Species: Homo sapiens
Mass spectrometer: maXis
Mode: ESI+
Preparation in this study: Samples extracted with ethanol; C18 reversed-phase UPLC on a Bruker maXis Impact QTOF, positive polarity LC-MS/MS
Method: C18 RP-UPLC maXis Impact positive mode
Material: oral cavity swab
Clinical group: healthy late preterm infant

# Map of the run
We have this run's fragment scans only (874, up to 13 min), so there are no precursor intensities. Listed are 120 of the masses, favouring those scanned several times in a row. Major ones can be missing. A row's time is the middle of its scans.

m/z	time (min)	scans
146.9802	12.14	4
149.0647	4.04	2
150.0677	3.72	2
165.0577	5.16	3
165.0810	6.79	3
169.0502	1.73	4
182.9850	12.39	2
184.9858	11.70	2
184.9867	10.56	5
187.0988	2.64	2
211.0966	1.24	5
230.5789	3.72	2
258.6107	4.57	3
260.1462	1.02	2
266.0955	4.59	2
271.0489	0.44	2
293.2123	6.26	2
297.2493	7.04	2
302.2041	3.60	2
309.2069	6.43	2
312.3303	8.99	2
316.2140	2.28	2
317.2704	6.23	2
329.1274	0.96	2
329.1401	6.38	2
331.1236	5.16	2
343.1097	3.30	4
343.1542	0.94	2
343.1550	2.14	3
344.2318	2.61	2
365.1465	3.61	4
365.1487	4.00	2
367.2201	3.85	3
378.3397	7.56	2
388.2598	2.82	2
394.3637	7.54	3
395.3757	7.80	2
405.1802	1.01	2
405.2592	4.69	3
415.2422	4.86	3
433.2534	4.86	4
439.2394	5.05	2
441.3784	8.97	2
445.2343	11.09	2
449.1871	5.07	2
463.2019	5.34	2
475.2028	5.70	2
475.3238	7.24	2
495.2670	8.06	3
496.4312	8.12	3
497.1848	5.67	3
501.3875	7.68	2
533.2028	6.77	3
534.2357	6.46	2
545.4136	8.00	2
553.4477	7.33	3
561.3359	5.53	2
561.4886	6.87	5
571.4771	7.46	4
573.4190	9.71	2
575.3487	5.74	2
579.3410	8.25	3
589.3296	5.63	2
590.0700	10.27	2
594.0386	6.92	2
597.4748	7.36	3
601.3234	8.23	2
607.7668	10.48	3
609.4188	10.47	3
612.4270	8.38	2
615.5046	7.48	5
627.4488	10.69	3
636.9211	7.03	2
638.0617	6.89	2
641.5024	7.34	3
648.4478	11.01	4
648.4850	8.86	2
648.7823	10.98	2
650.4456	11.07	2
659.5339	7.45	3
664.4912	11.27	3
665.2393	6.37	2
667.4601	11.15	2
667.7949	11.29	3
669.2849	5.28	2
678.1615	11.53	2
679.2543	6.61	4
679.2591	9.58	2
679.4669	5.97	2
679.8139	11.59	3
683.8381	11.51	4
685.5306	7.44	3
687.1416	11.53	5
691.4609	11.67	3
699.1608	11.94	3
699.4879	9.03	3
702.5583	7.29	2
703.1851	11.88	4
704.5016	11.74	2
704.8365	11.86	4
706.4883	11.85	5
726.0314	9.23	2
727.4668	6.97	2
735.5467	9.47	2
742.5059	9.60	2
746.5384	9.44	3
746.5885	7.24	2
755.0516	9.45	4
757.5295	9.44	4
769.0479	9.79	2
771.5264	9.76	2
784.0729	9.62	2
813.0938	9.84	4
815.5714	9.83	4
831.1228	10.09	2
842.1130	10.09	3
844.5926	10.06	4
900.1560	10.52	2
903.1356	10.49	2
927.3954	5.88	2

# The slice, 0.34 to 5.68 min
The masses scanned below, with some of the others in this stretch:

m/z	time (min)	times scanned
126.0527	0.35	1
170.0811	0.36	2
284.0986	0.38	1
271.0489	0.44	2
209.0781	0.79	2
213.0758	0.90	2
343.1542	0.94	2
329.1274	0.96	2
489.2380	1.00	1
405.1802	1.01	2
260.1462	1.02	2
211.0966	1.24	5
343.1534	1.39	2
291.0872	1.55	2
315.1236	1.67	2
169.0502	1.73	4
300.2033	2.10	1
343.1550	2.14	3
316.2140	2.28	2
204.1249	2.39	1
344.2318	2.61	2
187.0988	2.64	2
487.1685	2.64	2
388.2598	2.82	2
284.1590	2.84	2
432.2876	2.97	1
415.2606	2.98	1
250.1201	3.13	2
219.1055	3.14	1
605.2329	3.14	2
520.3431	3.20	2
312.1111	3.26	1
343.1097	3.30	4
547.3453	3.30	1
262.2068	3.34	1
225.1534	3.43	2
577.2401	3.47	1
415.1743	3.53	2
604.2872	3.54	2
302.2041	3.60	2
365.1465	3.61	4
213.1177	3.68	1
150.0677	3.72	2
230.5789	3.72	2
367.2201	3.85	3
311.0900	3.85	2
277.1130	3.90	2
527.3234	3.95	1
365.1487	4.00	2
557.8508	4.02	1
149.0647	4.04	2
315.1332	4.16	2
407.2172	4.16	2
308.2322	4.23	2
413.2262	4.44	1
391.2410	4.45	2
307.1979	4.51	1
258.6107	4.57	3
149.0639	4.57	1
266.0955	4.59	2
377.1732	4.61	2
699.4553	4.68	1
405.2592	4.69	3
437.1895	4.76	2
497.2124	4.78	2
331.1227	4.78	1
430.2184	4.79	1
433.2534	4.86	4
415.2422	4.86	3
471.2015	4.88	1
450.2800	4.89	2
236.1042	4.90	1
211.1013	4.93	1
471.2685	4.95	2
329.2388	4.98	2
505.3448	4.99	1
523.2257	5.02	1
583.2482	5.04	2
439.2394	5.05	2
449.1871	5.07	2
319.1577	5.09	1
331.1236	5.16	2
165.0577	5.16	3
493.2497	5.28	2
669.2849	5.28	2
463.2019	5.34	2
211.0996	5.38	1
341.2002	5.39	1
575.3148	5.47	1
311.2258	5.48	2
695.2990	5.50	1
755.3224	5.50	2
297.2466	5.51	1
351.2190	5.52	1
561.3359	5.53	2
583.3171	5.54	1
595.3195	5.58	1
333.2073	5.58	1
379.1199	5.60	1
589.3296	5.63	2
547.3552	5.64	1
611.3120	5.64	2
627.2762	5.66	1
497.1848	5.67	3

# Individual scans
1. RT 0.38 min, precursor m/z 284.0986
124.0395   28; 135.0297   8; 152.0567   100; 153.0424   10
[M+H]+ of C10H13N5O5; a weak lead is Guanosine, Nc1nc2c(ncn2C2OC(CO)C(O)C2O)c(=O)[nH]1 or something close to it. (p = 0.51).
Possible structures for C10H13N5O5 [M+H]+ (probability): Guanosine, Nc1nc2c(ncn2C2OC(CO)C(O)C2O)c(=O)[nH]1 (9%) | Nc1[nH]c(=O)nc2c1ncn2C1(O)C(O)COC1CO (4%) | something else (87%)
Peaks: 124.0395: C6H6NO2+ | 152.0567: C5H6N5O+

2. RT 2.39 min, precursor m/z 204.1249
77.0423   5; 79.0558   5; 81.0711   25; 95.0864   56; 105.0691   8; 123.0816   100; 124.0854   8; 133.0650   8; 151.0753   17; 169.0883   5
Ion C9H18NO4+, likely [M+NH4]+ of C9H14O4; structure open. A better scan would help confirm this. (p = 0.87).
Peaks: 79.0558: C6H7+ | 81.0711: C6H9+ | 95.0864: C7H11+ | 105.0691: C8H9+ | 123.0816: C8H11O+ | 133.0650: C9H9O+ | 151.0753: C9H11O2+

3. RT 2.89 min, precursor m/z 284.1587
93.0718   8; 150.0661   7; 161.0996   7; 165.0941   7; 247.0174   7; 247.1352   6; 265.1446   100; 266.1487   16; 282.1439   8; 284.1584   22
Ranked ion formulas (unconfirmed): C13H22N3O4+, score 0.19.

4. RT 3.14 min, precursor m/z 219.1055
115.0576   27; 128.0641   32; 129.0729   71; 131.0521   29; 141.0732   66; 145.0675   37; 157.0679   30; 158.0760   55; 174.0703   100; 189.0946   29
Mass differences fit CH2O to 189.0946. Ranked ion formulas (unconfirmed): C10H19O3S+, score 0.85. Under C10H19O3S+: fragment formulas: 189.0946 C9H17O2S+, 157.0679 C8H13OS+, 145.0675 C7H13OS+, 141.0732 C8H13S+, 131.0521 C6H11OS+, 129.0729 C7H13S+, 115.0576 C6H11S+.

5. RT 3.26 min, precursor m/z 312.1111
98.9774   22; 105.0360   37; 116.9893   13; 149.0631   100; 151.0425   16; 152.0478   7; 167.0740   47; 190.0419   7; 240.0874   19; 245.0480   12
Ranked ion formulas (unconfirmed): C11H22NO7S+, score 0.14.

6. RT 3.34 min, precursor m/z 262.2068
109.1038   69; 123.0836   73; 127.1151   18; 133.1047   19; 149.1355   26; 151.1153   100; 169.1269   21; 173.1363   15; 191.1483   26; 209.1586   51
Unassigned.

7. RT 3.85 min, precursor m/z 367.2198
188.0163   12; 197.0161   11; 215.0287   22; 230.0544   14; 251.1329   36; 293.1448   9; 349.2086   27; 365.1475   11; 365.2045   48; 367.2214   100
Mass differences fit H2O to 349.2086.

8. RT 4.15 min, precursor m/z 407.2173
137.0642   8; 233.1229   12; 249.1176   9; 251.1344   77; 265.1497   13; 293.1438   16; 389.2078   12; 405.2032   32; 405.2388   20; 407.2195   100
Mass differences fit H2O to 389.2078. Ranked ion formulas (unconfirmed): C22H29F2N2O3+, score 0.64. The first would be C22H28F2N2O3 as [M+H]+. Under C22H29F2N2O3+: assigned product ions: 389.2078 C22H27F2N2O2+, 265.1497 C15H19F2N2+, 251.1344 C14H17F2N2+.

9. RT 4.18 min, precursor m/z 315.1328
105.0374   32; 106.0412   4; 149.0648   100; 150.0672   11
Ion formula probably C16H24ClO4+. This ion alone may not settle the call. Much of the strong signal is not assigned to this ion.

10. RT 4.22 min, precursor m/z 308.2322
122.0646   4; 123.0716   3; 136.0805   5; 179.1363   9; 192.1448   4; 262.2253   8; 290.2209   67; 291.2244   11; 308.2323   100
Mass differences fit H2O to 290.2209, CH2O2 to 262.2253. Ranked ion formulas (unconfirmed): C17H30N3O2+, score 0.48.

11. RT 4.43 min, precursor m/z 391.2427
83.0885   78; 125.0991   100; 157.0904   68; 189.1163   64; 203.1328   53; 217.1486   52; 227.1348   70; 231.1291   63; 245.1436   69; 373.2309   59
Mass differences fit H2O to 373.2309.

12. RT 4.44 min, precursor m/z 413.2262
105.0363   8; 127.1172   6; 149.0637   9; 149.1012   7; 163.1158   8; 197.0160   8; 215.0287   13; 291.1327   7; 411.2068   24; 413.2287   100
Ranked ion formulas (unconfirmed): C24H33N2O2S+, score 0.15.

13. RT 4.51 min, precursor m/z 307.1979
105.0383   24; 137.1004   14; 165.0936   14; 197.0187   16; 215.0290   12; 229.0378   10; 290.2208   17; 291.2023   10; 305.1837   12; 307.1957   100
Unassigned.

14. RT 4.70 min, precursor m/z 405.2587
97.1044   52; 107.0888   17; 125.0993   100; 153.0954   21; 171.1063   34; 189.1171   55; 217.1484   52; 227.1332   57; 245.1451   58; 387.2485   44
Mass differences fit H2O to 387.2485.

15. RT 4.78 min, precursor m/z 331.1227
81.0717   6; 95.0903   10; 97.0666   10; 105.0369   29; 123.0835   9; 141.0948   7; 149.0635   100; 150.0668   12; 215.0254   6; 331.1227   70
Fragments with one fitting formula: 97.0666 C6H9O+, 81.0717 C6H9+.

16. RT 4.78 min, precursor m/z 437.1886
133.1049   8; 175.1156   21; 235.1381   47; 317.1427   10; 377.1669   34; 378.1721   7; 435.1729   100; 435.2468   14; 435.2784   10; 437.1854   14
Mass differences fit C2H4O2 to 377.1669. Ranked ion formulas (unconfirmed): C25H29N2O3S+, score 0.09.

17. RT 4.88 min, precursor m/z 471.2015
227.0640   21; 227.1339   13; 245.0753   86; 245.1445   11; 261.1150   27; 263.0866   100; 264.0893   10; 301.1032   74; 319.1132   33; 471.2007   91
Ion C24H32NaO8+, likely [M+Na]+ of C24H32O8; structure open. A better scan would help confirm this. (p = 0.75).
Peaks: 261.1150: C15H17O4+ | 263.0866: C12H16NaO5+ | 301.1032: C15H18NaO5+ | 319.1132: C15H20NaO6+ | 471.2007: C24H32NaO8+ precursor

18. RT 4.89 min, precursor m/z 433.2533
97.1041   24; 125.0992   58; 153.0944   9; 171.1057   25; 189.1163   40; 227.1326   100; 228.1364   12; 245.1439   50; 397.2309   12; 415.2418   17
Mass differences fit H2O to 415.2418, 2 H2O to 397.2309.

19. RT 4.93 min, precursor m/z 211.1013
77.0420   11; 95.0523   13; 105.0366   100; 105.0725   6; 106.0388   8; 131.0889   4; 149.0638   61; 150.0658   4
Ranked ion formulas (unconfirmed): C8H19O4S+, score 0.28.

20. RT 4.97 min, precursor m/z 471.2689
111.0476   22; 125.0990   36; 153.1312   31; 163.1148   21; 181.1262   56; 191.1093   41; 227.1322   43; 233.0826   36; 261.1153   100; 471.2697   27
Ion formula probably C26H40NaO6+. This spectrum alone may not be enough to confirm it. Much of the strong signal is not assigned to this ion.

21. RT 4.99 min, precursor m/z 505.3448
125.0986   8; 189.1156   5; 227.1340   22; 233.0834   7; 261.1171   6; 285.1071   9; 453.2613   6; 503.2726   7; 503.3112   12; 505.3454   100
No annotation.

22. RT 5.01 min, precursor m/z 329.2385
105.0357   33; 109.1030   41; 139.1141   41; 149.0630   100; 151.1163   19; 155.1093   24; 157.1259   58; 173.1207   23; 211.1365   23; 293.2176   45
Mass differences fit 2 H2O to 293.2176. Fragments with one fitting formula: 109.1030 C8H13+.

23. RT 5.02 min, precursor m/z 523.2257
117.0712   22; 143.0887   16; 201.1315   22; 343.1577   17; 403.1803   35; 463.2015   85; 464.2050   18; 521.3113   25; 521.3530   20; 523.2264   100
Mass differences fit C2H4O2 to 463.2015.

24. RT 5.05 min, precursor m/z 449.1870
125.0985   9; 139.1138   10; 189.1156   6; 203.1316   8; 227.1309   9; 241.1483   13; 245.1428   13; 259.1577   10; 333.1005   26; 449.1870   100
Fragments with one fitting formula: 139.1138 C9H15O+.

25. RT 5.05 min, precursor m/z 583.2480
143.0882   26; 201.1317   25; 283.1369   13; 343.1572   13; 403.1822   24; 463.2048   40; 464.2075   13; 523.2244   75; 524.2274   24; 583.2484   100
Mass differences fit C2H4O2 to 523.2244, C6H12O6 to 403.1822.

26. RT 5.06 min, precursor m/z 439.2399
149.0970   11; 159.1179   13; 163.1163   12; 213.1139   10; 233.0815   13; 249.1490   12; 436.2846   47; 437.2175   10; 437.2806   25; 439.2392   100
Unassigned.

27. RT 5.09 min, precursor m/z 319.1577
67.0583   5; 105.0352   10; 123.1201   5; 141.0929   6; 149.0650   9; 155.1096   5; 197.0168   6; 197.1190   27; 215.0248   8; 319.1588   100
Fragments with one fitting formula: 141.0929 C8H13O2+.

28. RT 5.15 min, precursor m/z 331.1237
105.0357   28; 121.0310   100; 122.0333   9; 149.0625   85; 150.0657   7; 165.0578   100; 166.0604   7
Ranked ion formulas (unconfirmed): C16H19N4O2S+, score 0.38.

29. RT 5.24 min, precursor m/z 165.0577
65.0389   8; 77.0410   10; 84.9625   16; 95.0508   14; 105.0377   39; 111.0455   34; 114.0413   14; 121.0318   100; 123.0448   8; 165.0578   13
Mass differences fit C2H4O2 to 105.0377. Ranked ion formulas (unconfirmed): C6H13O3S+, score 0.73. The first would be C6H12O3S as [M+H]+. Under C6H13O3S+: fragment formulas: 121.0318 C4H9O2S+, 111.0455 C6H7O2+, 105.0377 C4H9OS+, 95.0508 C6H7O+, 77.0410 C3H9S+, 65.0389 C5H5+.

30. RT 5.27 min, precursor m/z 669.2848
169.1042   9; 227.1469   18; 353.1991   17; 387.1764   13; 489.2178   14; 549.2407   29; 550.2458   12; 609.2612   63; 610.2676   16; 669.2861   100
Mass differences fit C2H4O2 to 609.2612, C6H12O6 to 489.2178.

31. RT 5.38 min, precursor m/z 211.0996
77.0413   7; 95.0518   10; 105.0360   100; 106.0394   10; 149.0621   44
Ranked ion formulas (unconfirmed): C8H19O4S+, score 0.19.

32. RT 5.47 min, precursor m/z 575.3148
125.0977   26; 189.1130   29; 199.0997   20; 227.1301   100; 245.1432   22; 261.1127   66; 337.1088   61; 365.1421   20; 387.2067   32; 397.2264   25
No annotation.

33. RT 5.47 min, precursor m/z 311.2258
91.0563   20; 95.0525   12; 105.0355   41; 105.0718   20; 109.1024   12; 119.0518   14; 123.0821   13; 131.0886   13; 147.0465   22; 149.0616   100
Ion formula C18H31O4+; adduct and structure open. A better scan would help confirm this. (p = 0.97).
Peaks: 105.0355: C7H5O+ | 105.0718: C8H9+ | 109.1024: C8H13+ | 123.0821: C8H11O+ | 149.0616: C9H9O2+

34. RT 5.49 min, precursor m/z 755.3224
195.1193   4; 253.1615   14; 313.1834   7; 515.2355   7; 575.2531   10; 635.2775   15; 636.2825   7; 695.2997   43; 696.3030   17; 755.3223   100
Mass differences fit C2H4O2 to 695.2997, C6H12O6 to 575.2531.

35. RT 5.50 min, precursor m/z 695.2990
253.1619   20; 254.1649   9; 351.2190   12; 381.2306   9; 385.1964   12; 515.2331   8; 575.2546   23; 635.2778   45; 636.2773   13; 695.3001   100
Mass differences fit C2H4O2 to 635.2778, C6H12O6 to 515.2331. Ranked ion formulas (unconfirmed): C28H47N4O16+, score 0.12.

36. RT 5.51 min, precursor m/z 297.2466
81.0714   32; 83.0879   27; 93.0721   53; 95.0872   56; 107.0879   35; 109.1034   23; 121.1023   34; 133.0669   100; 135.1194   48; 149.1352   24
Ion formula probably C18H33O3+. (p = 0.75).
Peaks: 81.0714: C6H9+ | 95.0872: C7H11+ | 121.1023: C9H13+ | 133.0669: C9H9O+

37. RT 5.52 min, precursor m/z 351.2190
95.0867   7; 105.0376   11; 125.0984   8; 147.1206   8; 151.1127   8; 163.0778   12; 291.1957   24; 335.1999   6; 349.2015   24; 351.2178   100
Ion formula probably C20H31O5+.

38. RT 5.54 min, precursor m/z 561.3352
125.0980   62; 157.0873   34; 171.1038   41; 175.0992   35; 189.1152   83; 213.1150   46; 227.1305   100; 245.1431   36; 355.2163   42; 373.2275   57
Fragments with one fitting formula: 125.0980 C8H13O+.

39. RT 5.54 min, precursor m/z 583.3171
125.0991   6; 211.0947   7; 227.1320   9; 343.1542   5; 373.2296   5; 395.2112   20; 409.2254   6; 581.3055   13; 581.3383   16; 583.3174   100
Ion formula probably C28H48NaO11+. A better scan would help confirm this. (p = 0.69).
Peaks: 395.2112: C21H31O7+ | 409.2254: C22H33O7+

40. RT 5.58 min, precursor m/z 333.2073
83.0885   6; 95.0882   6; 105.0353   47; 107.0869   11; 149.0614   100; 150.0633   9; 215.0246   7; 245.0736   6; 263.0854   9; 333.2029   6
Ion formula probably C20H29O4+. A better scan would help confirm this. (p = 0.81).
Peaks: 105.0353: C7H5O+ | 107.0869: C8H11+ | 149.0614: C9H9O2+ | 333.2029: C20H29O4+ precursor

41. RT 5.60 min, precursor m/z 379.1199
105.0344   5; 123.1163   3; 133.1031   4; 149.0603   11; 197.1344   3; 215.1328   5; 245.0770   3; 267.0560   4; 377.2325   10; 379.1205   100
Ion formula probably C20H20NaO6+. A better scan would help confirm this. (p = 0.70).
Peaks: 105.0344: C7H5O+ | 133.1031: C10H13+ | 149.0603: C9H9O2+ | 197.1344: C15H17+ | 245.0770: C12H14NaO4+

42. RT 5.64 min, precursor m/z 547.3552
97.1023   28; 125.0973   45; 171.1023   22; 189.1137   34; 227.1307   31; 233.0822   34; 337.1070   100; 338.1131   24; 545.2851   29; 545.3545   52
Ion formula probably C28H51O10+. A better scan would help confirm this. (p = 0.54).
Peaks: 97.1023: C7H13+ | 125.0973: C8H13O+ | 171.1023: C9H15O3+ | 189.1137: C9H17O4+ | 227.1307: C12H19O4+ | 233.0822: C13H13O4+

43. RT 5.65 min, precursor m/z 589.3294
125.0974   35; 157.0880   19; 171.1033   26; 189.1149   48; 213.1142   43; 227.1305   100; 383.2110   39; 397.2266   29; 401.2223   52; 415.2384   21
Ion formula probably C29H49O12+. This ion alone may not settle the call. (p = 0.76).
Peaks: 125.0974: C8H13O+ | 157.0880: C8H13O3+ | 171.1033: C9H15O3+ | 213.1142: C11H17O4+ | 227.1305: C12H19O4+ | 383.2110: C20H31O7+ | 397.2266: C21H33O7+ | 401.2223: C20H33O8+

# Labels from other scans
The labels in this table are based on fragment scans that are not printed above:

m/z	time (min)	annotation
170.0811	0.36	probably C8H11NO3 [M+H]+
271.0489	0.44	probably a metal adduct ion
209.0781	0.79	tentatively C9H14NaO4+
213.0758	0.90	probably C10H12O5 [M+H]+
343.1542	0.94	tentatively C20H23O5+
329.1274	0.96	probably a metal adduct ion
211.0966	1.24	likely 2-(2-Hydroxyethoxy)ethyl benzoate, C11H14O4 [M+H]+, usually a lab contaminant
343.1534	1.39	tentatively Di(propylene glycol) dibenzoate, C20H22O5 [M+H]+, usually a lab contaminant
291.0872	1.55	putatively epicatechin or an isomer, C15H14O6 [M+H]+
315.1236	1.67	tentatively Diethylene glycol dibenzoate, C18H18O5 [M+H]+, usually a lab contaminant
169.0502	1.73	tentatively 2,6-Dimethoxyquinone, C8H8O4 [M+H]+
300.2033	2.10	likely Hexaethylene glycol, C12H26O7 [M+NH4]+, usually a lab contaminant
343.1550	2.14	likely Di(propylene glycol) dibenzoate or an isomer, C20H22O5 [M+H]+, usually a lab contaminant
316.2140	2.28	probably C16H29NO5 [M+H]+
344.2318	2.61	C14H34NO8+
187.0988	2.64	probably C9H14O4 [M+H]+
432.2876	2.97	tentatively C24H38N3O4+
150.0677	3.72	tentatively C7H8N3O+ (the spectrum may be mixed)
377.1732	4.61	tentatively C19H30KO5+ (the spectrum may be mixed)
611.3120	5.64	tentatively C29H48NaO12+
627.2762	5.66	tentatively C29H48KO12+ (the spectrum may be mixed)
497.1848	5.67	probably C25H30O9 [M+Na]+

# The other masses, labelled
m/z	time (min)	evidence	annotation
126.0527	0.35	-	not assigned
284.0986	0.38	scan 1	tentatively Guanosine or an isomer, C10H13N5O5 [M+H]+
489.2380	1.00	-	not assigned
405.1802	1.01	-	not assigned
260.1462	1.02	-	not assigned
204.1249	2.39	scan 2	probably C9H14O4 [M+NH4]+
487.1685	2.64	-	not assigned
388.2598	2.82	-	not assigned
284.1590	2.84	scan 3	not assigned
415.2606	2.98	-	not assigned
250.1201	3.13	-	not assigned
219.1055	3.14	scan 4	not assigned
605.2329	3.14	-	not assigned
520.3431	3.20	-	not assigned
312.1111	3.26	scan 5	not assigned
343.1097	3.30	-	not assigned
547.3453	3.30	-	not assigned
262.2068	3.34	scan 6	not assigned
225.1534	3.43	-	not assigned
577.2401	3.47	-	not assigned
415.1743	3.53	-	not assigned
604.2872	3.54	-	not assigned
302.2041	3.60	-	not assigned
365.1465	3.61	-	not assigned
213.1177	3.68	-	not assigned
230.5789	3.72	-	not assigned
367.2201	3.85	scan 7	not assigned
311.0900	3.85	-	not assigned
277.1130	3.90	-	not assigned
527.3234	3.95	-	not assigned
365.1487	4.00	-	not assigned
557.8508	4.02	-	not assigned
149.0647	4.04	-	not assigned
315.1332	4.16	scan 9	tentatively C16H24ClO4+ (the spectrum may be mixed)
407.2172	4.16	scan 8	not assigned
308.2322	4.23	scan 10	not assigned
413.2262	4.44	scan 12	not assigned
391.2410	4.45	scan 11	not assigned
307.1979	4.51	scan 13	not assigned
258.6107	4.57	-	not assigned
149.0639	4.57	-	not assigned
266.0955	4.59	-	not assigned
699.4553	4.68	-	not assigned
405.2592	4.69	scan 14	not assigned
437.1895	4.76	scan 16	not assigned
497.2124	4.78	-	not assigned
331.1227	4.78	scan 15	not assigned
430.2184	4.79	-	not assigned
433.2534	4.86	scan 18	not assigned
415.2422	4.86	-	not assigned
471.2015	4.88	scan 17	probably C24H32O8 [M+Na]+
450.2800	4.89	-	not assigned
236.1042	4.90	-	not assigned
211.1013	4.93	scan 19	not assigned
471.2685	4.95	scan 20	tentatively C26H40NaO6+ (the spectrum may be mixed)
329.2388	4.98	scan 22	not assigned
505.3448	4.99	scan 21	not assigned
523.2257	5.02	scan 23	not assigned
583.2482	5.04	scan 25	not assigned
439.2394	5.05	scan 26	not assigned
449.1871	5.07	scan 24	not assigned
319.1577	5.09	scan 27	not assigned
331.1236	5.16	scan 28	not assigned
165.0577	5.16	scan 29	not assigned
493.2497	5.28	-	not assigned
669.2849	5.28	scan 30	not assigned
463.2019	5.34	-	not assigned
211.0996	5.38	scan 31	not assigned
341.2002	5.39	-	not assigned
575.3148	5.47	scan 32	not assigned
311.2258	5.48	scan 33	probably C18H31O4+
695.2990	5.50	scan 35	not assigned
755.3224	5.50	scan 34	not assigned
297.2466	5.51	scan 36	tentatively C18H33O3+
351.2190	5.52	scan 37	tentatively C20H31O5+
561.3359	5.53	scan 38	not assigned
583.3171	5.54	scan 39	tentatively C28H48NaO11+
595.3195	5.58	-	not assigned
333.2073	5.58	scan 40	tentatively C20H29O4+
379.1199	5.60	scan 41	tentatively C20H20NaO6+
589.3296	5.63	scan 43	tentatively C29H49O12+
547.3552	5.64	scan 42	tentatively C28H51O10+